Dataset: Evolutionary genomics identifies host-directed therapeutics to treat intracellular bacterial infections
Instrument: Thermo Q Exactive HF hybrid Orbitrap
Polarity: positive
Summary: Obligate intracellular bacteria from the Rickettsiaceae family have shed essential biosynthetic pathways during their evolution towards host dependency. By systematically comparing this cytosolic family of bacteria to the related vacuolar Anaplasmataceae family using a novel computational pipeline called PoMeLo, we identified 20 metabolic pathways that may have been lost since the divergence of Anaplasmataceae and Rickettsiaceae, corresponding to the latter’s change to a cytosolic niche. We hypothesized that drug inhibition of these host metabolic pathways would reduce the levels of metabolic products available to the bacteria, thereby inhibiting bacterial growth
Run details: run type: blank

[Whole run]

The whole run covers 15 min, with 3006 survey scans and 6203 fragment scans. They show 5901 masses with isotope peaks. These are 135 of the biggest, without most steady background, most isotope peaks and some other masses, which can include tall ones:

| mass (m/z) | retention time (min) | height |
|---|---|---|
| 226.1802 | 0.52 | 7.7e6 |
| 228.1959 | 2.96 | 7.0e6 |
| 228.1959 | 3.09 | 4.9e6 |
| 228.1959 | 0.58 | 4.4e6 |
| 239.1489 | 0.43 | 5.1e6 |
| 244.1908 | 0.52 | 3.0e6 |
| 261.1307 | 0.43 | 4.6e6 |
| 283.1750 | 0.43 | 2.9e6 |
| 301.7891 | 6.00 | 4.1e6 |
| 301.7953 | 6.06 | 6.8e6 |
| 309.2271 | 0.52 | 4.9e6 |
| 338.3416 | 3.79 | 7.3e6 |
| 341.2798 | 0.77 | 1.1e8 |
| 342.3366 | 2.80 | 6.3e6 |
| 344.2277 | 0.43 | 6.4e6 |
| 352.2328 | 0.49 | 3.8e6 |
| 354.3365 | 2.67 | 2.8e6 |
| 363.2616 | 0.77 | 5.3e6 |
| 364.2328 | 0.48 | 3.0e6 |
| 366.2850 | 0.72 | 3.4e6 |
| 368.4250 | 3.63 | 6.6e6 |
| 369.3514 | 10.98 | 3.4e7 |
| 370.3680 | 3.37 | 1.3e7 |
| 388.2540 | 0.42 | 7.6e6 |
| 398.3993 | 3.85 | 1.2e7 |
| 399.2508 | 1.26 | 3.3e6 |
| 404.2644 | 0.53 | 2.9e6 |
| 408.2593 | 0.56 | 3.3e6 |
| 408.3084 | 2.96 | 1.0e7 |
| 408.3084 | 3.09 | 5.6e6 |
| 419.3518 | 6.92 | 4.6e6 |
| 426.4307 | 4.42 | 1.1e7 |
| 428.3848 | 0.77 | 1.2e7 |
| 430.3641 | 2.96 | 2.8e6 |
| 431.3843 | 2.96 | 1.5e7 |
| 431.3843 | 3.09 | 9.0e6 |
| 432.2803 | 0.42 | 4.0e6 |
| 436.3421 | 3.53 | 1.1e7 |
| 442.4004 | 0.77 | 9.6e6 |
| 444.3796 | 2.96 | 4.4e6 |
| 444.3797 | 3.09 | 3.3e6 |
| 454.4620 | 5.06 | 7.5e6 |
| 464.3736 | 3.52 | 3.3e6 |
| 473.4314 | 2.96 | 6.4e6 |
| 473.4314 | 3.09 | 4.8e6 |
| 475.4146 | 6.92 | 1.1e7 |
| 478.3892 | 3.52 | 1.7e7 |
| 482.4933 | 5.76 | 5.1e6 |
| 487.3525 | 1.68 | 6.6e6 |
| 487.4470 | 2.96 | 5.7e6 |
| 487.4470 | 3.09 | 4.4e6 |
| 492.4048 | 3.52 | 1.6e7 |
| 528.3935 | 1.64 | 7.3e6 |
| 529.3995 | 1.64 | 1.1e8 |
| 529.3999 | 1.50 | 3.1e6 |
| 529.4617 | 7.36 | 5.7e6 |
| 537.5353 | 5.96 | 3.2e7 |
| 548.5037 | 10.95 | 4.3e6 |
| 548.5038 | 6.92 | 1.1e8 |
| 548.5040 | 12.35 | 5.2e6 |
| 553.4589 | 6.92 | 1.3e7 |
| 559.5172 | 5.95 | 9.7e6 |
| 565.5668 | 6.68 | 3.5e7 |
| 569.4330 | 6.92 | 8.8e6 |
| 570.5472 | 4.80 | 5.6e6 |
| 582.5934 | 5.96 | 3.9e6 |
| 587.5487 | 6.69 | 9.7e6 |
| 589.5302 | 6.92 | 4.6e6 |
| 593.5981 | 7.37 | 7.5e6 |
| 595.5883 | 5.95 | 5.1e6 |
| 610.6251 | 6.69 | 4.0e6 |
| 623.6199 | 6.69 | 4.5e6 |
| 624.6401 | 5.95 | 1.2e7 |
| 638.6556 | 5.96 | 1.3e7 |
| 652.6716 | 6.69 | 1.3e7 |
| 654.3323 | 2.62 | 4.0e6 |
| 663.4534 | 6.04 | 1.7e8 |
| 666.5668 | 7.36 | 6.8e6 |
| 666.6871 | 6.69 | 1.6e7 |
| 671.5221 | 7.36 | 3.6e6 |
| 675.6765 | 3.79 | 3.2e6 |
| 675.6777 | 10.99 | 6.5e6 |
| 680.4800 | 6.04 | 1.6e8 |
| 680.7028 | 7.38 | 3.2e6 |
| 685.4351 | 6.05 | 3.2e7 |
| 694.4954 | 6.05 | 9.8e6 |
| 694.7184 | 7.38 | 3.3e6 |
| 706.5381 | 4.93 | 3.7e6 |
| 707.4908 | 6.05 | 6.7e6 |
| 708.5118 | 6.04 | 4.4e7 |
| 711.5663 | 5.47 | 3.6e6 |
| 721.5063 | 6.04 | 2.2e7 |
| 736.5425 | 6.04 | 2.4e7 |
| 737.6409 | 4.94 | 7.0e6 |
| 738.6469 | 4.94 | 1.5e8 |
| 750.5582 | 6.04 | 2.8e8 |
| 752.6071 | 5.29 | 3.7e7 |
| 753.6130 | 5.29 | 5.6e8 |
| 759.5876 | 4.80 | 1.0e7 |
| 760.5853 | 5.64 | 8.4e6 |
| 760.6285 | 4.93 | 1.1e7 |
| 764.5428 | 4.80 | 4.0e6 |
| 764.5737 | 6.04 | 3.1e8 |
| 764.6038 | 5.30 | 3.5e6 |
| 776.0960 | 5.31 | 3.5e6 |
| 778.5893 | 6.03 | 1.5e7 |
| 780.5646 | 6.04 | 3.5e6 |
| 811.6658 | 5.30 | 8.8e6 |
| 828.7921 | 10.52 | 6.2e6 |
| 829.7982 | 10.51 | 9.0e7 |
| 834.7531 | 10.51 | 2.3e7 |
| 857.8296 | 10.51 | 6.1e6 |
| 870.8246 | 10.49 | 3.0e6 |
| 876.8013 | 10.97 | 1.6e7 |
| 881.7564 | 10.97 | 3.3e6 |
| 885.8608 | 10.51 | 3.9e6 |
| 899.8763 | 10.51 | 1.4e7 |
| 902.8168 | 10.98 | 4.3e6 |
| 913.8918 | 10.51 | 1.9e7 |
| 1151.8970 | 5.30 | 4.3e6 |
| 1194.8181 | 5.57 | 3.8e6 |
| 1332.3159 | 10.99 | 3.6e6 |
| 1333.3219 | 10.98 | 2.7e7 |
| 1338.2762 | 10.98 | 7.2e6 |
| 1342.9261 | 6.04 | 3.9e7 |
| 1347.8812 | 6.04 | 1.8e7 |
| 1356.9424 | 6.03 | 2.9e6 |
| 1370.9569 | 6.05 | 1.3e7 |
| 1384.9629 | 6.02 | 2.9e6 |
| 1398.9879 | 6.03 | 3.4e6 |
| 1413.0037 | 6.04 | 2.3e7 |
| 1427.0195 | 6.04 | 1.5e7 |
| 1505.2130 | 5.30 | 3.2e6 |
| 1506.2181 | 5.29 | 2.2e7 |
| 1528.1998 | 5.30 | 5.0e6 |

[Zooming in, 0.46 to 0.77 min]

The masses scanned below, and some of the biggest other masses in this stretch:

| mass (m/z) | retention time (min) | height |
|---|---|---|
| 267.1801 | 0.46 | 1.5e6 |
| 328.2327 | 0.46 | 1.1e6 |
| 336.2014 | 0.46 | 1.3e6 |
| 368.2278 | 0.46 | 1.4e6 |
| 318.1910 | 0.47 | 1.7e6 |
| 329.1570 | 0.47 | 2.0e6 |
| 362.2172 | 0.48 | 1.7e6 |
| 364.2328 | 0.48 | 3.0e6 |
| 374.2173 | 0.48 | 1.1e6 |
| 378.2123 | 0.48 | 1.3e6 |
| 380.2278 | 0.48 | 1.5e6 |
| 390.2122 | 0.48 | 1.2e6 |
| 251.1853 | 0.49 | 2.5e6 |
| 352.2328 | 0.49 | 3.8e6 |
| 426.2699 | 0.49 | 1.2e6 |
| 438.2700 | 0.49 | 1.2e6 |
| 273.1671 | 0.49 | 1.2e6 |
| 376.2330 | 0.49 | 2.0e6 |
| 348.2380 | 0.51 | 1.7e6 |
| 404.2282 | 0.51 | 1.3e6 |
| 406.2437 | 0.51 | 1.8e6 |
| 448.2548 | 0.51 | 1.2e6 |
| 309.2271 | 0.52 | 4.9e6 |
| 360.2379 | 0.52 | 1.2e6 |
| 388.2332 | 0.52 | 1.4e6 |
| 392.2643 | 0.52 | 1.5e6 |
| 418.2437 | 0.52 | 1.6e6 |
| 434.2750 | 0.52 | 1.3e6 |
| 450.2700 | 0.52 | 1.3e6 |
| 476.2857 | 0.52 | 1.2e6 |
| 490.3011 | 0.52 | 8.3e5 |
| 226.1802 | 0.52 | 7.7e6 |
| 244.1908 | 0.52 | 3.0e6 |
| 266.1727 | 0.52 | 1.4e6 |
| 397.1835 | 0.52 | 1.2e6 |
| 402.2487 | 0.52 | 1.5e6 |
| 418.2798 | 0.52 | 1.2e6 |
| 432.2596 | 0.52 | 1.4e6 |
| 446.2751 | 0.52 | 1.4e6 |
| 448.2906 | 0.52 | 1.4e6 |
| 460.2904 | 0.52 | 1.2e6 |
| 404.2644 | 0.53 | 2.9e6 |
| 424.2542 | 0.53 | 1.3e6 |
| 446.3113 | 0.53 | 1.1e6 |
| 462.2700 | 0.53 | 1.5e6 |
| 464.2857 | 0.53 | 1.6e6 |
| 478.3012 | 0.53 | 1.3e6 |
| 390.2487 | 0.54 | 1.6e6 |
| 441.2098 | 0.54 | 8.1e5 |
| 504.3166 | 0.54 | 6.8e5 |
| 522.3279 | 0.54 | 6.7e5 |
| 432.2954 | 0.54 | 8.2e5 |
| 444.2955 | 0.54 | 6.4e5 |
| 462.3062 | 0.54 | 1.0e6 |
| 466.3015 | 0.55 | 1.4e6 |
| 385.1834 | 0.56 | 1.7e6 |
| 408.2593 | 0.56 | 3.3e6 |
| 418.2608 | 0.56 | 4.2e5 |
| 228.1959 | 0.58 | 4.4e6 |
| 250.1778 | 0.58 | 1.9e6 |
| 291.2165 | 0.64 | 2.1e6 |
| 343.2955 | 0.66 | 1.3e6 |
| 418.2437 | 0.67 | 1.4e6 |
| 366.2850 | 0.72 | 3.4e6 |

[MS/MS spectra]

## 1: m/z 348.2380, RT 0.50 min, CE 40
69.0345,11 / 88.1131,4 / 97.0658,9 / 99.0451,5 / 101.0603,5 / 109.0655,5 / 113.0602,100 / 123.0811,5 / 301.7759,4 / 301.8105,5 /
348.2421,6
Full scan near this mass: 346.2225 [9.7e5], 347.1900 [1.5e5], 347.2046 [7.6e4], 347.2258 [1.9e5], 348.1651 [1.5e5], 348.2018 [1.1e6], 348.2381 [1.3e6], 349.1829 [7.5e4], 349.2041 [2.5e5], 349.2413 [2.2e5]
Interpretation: Best ion formula, uncertain: C17H34NO6+. (p = 0.83) The spectrum may be mixed.

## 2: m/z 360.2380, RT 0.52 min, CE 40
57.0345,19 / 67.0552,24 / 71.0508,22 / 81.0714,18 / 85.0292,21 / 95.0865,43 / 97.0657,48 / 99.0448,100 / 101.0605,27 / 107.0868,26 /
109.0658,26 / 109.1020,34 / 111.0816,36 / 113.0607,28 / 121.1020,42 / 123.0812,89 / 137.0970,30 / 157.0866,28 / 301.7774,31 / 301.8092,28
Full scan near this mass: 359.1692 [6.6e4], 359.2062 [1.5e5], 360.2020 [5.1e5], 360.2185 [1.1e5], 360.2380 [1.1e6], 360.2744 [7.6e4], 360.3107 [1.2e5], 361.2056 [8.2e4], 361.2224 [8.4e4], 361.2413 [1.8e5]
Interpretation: C18H34NO6+; most likely C18H30O6 as [M+NH4]+. No structure assigned. (p = 0.85)

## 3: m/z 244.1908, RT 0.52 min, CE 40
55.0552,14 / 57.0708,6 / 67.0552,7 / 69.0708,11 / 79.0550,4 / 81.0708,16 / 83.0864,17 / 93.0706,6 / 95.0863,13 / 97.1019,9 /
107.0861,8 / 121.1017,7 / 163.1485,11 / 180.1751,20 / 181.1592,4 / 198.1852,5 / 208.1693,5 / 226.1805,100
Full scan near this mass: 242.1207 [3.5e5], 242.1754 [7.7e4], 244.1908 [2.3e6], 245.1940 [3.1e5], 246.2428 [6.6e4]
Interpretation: Mass differences fit CH2O2 + H2O to 180.1751. C13H26NO3+; most likely C13H25NO3 as [M+H]+. No structure assigned. (p = 0.99). Class: Fatty Acyls.
Possible structures for C13H25NO3 [M+H]+ (probability):
  13-amino-13-oxotridecanoic acid, NC(=O)CCCCCCCCCCCC(=O)O (in silico): 0.21
  other: 0.79

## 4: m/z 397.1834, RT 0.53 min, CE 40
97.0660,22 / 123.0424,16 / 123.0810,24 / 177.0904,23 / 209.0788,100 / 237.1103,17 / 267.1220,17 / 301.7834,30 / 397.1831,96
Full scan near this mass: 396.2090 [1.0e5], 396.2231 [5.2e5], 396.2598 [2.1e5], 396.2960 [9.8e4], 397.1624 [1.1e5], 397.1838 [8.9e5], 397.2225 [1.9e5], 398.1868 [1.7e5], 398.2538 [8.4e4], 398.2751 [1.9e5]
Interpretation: Small ions: 123.0810 C8H11O+.

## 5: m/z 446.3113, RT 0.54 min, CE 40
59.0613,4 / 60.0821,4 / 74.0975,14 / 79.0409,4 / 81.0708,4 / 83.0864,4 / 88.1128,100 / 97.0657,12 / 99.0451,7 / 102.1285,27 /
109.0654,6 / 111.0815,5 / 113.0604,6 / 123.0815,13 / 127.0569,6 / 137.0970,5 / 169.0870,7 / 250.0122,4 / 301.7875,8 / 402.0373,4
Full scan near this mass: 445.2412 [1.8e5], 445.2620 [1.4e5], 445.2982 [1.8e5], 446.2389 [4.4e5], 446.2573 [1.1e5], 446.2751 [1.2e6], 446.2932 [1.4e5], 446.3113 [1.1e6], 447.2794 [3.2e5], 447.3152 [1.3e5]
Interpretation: Best ion formula, uncertain: C23H44NO7+. (p = 0.73) The spectrum may be mixed.

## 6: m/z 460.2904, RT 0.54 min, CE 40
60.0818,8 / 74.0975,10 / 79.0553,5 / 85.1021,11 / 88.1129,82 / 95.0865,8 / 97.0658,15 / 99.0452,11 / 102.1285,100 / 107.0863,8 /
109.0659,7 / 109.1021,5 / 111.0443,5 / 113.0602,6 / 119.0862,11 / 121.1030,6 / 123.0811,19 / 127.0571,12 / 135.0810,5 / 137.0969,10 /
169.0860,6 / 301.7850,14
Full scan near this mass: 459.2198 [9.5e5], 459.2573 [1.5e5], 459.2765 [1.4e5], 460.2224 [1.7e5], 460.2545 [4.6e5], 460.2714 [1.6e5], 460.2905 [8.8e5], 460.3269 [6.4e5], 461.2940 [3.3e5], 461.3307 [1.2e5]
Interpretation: Best ion formula, uncertain: C23H42NO8+. This spectrum alone may not be enough to confirm it. (p = 0.65) The spectrum may be mixed.

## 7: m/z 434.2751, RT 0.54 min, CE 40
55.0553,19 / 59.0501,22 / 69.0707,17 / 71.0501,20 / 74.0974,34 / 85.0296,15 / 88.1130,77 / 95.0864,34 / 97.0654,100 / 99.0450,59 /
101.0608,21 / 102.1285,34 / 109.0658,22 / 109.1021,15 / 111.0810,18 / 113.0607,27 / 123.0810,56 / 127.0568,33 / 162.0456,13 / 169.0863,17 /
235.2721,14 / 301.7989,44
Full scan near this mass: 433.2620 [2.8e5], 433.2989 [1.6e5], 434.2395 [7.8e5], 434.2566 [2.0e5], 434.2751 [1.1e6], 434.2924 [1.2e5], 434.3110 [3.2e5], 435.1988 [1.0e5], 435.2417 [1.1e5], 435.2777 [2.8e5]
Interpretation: Best ion formula, uncertain: C21H40NO8+. (p = 0.61) The spectrum may be mixed.

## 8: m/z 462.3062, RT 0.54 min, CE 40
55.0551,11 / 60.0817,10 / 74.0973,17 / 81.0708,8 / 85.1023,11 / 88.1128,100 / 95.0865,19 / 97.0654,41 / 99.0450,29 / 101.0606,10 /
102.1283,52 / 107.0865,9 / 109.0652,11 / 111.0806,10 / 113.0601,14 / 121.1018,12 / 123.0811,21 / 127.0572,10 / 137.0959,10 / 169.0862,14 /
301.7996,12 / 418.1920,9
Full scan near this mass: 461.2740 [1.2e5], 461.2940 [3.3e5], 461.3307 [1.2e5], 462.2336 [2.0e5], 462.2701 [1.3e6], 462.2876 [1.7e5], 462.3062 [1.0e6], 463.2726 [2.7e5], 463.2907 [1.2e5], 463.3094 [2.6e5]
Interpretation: Small ions: 123.0811 C8H11O+, 102.1283 C6H16N+, 99.0450 C5H7O2+, 97.0654 C6H9O+, 88.1128 C5H14N+. Ranked ion formulas (unconfirmed): C23H44NO8+ 0.87. The spectrum may be mixed.

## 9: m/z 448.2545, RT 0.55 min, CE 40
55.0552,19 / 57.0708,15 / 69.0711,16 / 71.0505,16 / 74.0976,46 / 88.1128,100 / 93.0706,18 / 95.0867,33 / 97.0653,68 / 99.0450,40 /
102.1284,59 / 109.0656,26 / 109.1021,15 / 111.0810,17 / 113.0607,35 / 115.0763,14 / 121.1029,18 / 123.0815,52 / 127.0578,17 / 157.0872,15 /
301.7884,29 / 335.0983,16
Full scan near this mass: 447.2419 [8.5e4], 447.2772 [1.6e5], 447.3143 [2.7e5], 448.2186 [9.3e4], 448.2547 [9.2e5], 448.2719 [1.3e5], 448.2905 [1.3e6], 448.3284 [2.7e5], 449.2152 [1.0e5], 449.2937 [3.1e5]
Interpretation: Small ions: 123.0815 C8H11O+, 102.1284 C6H16N+, 99.0450 C5H7O2+, 97.0653 C6H9O+, 88.1128 C5H14N+. Ranked ion formulas (unconfirmed): C21H38NO9+ 0.62. The spectrum may be mixed.

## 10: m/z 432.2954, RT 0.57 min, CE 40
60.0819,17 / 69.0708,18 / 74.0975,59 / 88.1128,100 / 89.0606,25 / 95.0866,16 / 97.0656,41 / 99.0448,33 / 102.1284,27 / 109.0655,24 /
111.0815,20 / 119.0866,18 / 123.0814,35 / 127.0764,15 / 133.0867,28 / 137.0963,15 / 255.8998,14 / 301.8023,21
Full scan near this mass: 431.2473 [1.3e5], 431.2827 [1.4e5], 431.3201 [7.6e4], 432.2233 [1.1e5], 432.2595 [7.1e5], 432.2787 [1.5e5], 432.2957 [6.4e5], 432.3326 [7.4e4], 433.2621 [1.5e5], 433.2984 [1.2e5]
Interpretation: Small ions: 133.0867 C6H13O3+, 123.0814 C8H11O+, 99.0448 C5H7O2+, 97.0656 C6H9O+, 88.1128 C5H14N+. Commonly read as 133.0867 (polyethylene glycol unit), though other structures fit. The spectrum may be mixed.

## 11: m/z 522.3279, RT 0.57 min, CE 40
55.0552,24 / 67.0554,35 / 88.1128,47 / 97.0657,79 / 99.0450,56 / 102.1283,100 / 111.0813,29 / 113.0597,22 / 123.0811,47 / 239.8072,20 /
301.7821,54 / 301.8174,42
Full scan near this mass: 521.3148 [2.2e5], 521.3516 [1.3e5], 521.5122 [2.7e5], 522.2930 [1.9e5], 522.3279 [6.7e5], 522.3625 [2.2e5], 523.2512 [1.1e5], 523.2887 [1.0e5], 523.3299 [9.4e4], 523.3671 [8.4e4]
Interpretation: Small ions: 123.0811 C8H11O+, 102.1283 C6H16N+, 99.0450 C5H7O2+, 97.0657 C6H9O+, 88.1128 C5H14N+. Ranked ion formulas (unconfirmed): C25H48NO10+ 0.37.

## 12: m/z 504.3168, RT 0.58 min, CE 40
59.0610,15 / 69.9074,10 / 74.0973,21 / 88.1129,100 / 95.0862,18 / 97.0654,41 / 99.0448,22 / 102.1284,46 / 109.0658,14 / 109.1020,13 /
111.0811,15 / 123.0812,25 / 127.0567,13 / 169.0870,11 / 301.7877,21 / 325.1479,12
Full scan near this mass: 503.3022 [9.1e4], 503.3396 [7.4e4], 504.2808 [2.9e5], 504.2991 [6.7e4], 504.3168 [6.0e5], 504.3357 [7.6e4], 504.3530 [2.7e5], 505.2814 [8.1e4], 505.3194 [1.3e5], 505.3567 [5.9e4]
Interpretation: Best ion formula, uncertain: C25H46NO9+. (p = 0.61) The spectrum may be mixed.
Possible structures for C25H45NO9 [M+H]+ (probability):
  Pederin, C=C1CC(OC)(C(O)C(=O)NC(OC)C2CC(O)C(C)(C)C(CC(COC)OC)O2)OC(C)C1C: 0.37
  other: 0.63

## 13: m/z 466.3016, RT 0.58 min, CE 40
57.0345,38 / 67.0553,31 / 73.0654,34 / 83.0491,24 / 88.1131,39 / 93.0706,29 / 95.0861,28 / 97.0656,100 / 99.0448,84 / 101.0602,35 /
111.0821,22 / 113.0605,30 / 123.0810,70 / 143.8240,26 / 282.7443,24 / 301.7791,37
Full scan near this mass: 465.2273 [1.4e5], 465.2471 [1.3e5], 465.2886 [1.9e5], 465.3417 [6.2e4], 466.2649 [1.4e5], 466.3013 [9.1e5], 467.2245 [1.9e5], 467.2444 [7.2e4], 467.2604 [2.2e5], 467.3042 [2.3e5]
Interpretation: Small ions: 123.0810 C8H11O+, 101.0602 C5H9O2+, 99.0448 C5H7O2+, 97.0656 C6H9O+, 88.1131 C5H14N+. Ranked ion formulas (unconfirmed): C22H44NO9+ 0.60.

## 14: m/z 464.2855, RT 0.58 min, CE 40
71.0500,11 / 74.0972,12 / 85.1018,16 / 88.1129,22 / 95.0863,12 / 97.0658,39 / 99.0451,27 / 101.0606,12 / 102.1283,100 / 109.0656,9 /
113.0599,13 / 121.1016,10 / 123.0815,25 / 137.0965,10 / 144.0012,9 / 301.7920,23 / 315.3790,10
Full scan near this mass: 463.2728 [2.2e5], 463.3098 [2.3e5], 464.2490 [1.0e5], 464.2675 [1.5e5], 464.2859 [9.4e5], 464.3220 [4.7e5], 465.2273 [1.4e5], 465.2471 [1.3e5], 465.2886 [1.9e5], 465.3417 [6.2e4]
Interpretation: Best ion formula, uncertain: C22H42NO9+. Another ion of the same compound would help confirm this. (p = 0.81)

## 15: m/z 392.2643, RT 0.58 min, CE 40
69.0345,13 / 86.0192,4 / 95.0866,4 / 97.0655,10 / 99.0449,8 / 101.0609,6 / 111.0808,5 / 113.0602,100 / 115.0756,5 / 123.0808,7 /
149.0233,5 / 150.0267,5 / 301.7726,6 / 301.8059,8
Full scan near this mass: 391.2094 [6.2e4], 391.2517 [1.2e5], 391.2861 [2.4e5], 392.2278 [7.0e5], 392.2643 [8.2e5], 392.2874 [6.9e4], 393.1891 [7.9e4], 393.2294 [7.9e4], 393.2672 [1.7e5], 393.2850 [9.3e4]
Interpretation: The ion is C19H38NO7+. (p = 0.95).
Possible structures for C19H34O7 [M+NH4]+ (probability):
  C=C(C)C(=O)OCCOCCOCCOCCOC(=O)CCCCCC: 0.07
  C#CCOCCOCCOCCOCCOCCCC(=O)OC(C)(C)C: 0.04
  other: 0.89

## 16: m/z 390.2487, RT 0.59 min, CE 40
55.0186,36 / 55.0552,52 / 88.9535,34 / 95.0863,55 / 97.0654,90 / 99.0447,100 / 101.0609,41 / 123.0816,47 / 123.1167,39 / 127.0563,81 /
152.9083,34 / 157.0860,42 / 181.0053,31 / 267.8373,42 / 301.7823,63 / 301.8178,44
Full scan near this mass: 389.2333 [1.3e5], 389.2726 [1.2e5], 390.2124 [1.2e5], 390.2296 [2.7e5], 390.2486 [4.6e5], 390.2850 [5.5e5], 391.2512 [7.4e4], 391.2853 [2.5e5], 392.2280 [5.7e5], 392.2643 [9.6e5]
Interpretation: The ion is C19H36NO7+. Another ion of the same compound would help confirm this. (p = 0.97)

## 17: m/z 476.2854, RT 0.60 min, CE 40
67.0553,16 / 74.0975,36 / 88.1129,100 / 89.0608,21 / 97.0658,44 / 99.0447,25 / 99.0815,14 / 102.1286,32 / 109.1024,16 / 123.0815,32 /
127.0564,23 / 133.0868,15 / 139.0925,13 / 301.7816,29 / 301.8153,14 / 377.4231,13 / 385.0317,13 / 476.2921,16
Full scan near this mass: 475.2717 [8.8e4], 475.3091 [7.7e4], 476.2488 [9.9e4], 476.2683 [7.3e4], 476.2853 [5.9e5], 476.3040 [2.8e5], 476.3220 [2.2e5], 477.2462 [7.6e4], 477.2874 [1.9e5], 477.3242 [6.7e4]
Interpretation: Small ions: 123.0815 C8H11O+, 102.1286 C6H16N+, 99.0447 C5H7O2+, 97.0658 C6H9O+, 88.1129 C5H14N+. The spectrum may be mixed.

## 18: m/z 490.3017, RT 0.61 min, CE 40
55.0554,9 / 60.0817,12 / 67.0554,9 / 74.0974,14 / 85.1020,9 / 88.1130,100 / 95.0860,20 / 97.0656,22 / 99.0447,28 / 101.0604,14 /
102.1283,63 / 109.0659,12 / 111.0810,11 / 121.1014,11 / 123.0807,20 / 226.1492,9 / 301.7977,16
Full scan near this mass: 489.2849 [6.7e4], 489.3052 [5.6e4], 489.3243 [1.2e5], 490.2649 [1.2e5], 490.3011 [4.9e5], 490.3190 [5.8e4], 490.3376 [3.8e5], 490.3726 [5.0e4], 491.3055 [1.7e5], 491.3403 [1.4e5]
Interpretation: Small ions: 102.1283 C6H16N+, 99.0447 C5H7O2+, 97.0656 C6H9O+, 95.0860 C7H11+, 88.1130 C5H14N+. Ranked ion formulas (unconfirmed): C24H44NO9+ 0.46. The spectrum may be mixed.

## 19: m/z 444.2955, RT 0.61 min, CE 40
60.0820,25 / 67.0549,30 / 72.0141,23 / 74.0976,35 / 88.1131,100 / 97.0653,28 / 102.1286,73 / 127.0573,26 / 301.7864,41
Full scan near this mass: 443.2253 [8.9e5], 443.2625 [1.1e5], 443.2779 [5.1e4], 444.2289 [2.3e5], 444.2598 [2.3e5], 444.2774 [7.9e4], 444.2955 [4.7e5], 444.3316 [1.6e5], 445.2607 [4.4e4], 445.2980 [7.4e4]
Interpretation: Small ions: 102.1286 C6H16N+, 97.0653 C6H9O+, 67.0549 C5H7+. The spectrum may be mixed.

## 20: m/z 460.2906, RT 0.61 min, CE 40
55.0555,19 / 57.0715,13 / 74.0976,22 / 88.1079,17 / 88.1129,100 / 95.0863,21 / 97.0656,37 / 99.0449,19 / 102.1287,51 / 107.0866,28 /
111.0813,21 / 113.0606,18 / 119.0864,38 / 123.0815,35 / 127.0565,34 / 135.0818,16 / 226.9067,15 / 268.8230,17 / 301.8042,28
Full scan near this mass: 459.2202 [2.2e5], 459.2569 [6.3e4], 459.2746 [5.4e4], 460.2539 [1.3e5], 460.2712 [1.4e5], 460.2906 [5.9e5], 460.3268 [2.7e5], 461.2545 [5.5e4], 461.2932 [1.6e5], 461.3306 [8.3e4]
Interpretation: Best ion formula, uncertain: C23H42NO8+. This spectrum alone may not be enough to confirm it. (p = 0.59) The spectrum may be mixed.

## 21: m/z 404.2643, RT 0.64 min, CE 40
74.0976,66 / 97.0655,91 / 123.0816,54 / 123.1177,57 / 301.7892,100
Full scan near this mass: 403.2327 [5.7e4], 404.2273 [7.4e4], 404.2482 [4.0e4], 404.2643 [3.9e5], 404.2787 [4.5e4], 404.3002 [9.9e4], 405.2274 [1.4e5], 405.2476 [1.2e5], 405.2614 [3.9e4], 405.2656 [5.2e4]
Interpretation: The ion is C20H38NO7+. A better scan would help confirm this. (p = 0.91)

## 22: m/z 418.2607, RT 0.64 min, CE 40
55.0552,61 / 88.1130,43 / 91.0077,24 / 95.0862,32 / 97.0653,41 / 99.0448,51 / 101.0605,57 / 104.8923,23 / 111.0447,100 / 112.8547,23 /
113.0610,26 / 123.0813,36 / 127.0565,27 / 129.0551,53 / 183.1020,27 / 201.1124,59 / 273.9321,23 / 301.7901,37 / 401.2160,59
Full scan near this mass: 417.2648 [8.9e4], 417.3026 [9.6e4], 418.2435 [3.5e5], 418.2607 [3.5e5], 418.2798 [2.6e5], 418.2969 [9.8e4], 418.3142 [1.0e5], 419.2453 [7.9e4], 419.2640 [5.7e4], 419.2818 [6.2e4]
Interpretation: Small ions: 129.0551 C6H9O3+, 111.0447 C6H7O2+, 101.0605 C5H9O2+, 99.0448 C5H7O2+, 88.1130 C5H14N+. The spectrum may be mixed.

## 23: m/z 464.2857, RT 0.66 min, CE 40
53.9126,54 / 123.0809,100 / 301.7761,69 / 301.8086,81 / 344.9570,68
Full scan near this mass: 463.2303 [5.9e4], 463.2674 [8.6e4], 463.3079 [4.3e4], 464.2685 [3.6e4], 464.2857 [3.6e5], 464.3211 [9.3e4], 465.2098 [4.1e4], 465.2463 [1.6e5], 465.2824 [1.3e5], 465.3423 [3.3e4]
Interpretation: Best ion formula, uncertain: C22H42NO9+. Another ion of the same compound would help confirm this. Much of the strong signal is not assigned to this ion.

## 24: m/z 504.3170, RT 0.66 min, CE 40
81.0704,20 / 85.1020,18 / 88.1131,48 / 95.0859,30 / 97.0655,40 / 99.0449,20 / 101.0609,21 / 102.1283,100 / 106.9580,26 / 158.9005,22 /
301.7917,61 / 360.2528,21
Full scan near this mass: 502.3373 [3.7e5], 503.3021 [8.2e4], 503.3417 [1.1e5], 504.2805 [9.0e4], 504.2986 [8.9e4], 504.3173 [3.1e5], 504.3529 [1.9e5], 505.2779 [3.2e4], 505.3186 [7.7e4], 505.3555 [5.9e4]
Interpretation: Small ions: 102.1283 C6H16N+, 99.0449 C5H7O2+, 97.0655 C6H9O+, 95.0859 C7H11+, 88.1131 C5H14N+. The spectrum may be mixed.

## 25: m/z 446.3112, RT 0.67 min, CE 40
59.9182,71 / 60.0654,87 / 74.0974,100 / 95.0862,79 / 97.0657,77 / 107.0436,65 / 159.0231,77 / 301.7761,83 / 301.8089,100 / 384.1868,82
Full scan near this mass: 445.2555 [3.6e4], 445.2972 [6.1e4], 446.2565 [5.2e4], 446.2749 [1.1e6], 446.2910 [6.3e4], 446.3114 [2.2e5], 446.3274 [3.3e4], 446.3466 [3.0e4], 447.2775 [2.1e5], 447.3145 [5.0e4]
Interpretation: Best ion formula, uncertain: C23H44NO7+. A better scan would help confirm this. Much of the strong signal is not assigned to this ion. The spectrum may be mixed.

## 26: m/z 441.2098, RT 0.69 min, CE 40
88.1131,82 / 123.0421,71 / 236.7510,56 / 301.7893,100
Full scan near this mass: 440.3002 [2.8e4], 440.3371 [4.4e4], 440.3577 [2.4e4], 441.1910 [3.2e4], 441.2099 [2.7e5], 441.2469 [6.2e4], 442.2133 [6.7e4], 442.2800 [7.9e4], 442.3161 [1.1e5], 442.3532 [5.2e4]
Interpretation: The ion is C20H34NaO9+. Another ion of the same compound would help confirm this. Much of the strong signal is not assigned to this ion.

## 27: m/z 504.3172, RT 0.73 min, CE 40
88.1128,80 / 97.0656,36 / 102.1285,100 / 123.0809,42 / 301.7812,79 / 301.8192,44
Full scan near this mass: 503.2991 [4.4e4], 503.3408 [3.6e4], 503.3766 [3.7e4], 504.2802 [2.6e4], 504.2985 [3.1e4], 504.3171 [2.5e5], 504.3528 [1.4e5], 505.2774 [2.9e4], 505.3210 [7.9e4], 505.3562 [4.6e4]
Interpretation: Best ion formula, uncertain: C25H46NO9+. (p = 0.61).
Possible structures for C25H45NO9 [M+H]+ (probability):
  Pederin, C=C1CC(OC)(C(O)C(=O)NC(OC)C2CC(O)C(C)(C)C(CC(COC)OC)O2)OC(C)C1C: 0.37
  other: 0.63

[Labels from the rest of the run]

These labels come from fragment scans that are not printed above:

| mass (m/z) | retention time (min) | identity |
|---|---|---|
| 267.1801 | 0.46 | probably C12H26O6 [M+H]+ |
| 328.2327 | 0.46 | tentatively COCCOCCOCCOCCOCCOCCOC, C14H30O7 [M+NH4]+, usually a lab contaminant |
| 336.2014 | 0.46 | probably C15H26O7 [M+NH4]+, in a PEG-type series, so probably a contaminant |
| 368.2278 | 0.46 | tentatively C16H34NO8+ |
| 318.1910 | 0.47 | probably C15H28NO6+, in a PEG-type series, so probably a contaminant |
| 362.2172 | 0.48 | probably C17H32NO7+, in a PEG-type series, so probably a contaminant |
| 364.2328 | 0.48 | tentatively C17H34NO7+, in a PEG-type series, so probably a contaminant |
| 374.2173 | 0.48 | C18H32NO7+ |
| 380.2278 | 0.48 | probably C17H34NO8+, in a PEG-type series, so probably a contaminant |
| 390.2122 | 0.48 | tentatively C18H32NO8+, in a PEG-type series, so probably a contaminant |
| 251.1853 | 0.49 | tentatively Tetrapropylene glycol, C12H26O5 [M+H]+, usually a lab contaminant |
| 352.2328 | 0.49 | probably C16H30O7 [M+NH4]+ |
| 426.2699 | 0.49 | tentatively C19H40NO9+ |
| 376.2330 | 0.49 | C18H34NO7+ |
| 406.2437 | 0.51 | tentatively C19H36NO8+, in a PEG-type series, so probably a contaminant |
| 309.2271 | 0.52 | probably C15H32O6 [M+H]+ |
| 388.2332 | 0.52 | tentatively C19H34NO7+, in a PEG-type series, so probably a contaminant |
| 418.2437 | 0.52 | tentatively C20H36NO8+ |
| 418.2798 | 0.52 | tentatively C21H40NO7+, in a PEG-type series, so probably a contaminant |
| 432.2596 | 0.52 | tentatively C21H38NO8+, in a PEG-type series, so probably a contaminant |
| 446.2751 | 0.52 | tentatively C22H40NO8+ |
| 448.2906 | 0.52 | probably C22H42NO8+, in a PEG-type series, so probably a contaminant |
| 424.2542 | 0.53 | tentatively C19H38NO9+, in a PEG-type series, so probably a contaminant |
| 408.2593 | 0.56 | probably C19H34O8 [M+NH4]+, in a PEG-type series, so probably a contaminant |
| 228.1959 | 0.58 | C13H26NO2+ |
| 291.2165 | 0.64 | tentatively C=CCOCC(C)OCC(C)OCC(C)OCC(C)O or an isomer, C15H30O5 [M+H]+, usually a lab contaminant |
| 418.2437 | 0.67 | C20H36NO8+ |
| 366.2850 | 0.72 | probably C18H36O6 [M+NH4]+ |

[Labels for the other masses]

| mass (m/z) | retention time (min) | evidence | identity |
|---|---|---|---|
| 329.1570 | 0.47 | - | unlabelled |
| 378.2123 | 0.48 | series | probably a PEG-type polymer or detergent, one of a series 44.026 Da apart in neutral mass |
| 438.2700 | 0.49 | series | probably a PEG-type polymer or detergent, one of a series 44.026 Da apart in neutral mass |
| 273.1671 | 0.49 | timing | probably [M+Na]+ of the molecule that gives 251.1853 (tentatively Tetrapropylene glycol), usually a lab contaminant |
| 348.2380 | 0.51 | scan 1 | tentatively C17H34NO6+ (the spectrum may be mixed), in a PEG-type series, so probably a contaminant |
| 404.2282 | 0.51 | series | probably a PEG-type polymer or detergent, one of a series 44.026 Da apart in neutral mass |
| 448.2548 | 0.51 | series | probably a PEG-type polymer or detergent, one of a series 44.026 Da apart in neutral mass |
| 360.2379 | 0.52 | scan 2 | probably C18H30O6 [M+NH4]+, in a PEG-type series, so probably a contaminant |
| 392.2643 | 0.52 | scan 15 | C19H38NO7+, in a PEG-type series, so probably a contaminant |
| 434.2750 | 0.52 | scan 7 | tentatively C21H40NO8+ (the spectrum may be mixed), in a PEG-type series, so probably a contaminant |
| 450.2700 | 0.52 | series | probably a PEG-type polymer or detergent, one of a series 44.026 Da apart in neutral mass |
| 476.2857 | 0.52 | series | probably a PEG-type polymer or detergent, one of a series 44.026 Da apart in neutral mass |
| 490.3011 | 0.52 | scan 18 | unlabelled |
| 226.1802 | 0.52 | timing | probably [M+H-H2O]+ of the molecule that gives 244.1908 (C13H25NO3) |
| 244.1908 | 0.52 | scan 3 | probably C13H25NO3 [M+H]+ |
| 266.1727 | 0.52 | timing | probably [M+Na]+ of the molecule that gives 244.1908 (C13H25NO3) |
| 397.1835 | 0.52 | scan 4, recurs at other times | unlabelled (perhaps background, or a peak's tail) |
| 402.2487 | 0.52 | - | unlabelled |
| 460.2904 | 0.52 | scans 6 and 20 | tentatively C23H42NO8+ (the spectrum may be mixed), in a PEG-type series, so probably a contaminant |
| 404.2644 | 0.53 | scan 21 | probably C20H38NO7+, in a PEG-type series, so probably a contaminant |
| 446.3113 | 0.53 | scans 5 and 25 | tentatively C23H44NO7+ (the spectrum may be mixed) |
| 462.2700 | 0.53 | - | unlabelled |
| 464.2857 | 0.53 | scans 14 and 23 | tentatively C22H42NO9+ |
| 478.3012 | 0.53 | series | probably a PEG-type polymer or detergent, one of a series 44.026 Da apart in neutral mass |
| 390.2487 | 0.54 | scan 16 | probably C19H36NO7+, in a PEG-type series, so probably a contaminant |
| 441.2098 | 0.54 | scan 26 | probably C20H34NaO9+ (the spectrum may be mixed) |
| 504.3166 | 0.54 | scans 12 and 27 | tentatively C25H46NO9+ (the spectrum may be mixed), in a PEG-type series, so probably a contaminant |
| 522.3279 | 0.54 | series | probably a PEG-type polymer or detergent, one of a series 44.026 Da apart in neutral mass |
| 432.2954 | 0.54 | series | probably a PEG-type polymer or detergent, one of a series 44.026 Da apart in neutral mass |
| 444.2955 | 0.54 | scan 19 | unlabelled |
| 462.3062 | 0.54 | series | probably a PEG-type polymer or detergent, one of a series 44.026 Da apart in neutral mass |
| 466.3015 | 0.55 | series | probably a PEG-type polymer or detergent, one of a series 44.026 Da apart in neutral mass |
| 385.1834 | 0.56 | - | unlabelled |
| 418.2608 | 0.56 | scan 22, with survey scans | probably an isotope peak of 416.2643 |
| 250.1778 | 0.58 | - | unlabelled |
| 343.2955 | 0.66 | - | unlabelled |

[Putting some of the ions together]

- At 0.49 min, 2 masses probably come from one molecule, tentatively Tetrapropylene glycol (C12H26O5), usually a lab contaminant: 251.1853 [M+H]+ and 273.1671 [M+Na]+.
- At 0.52 min, 3 masses probably come from one molecule, C13H25NO3: 244.1908 [M+H]+, 266.1727 [M+Na]+ and 226.1802 [M+H-H2O]+.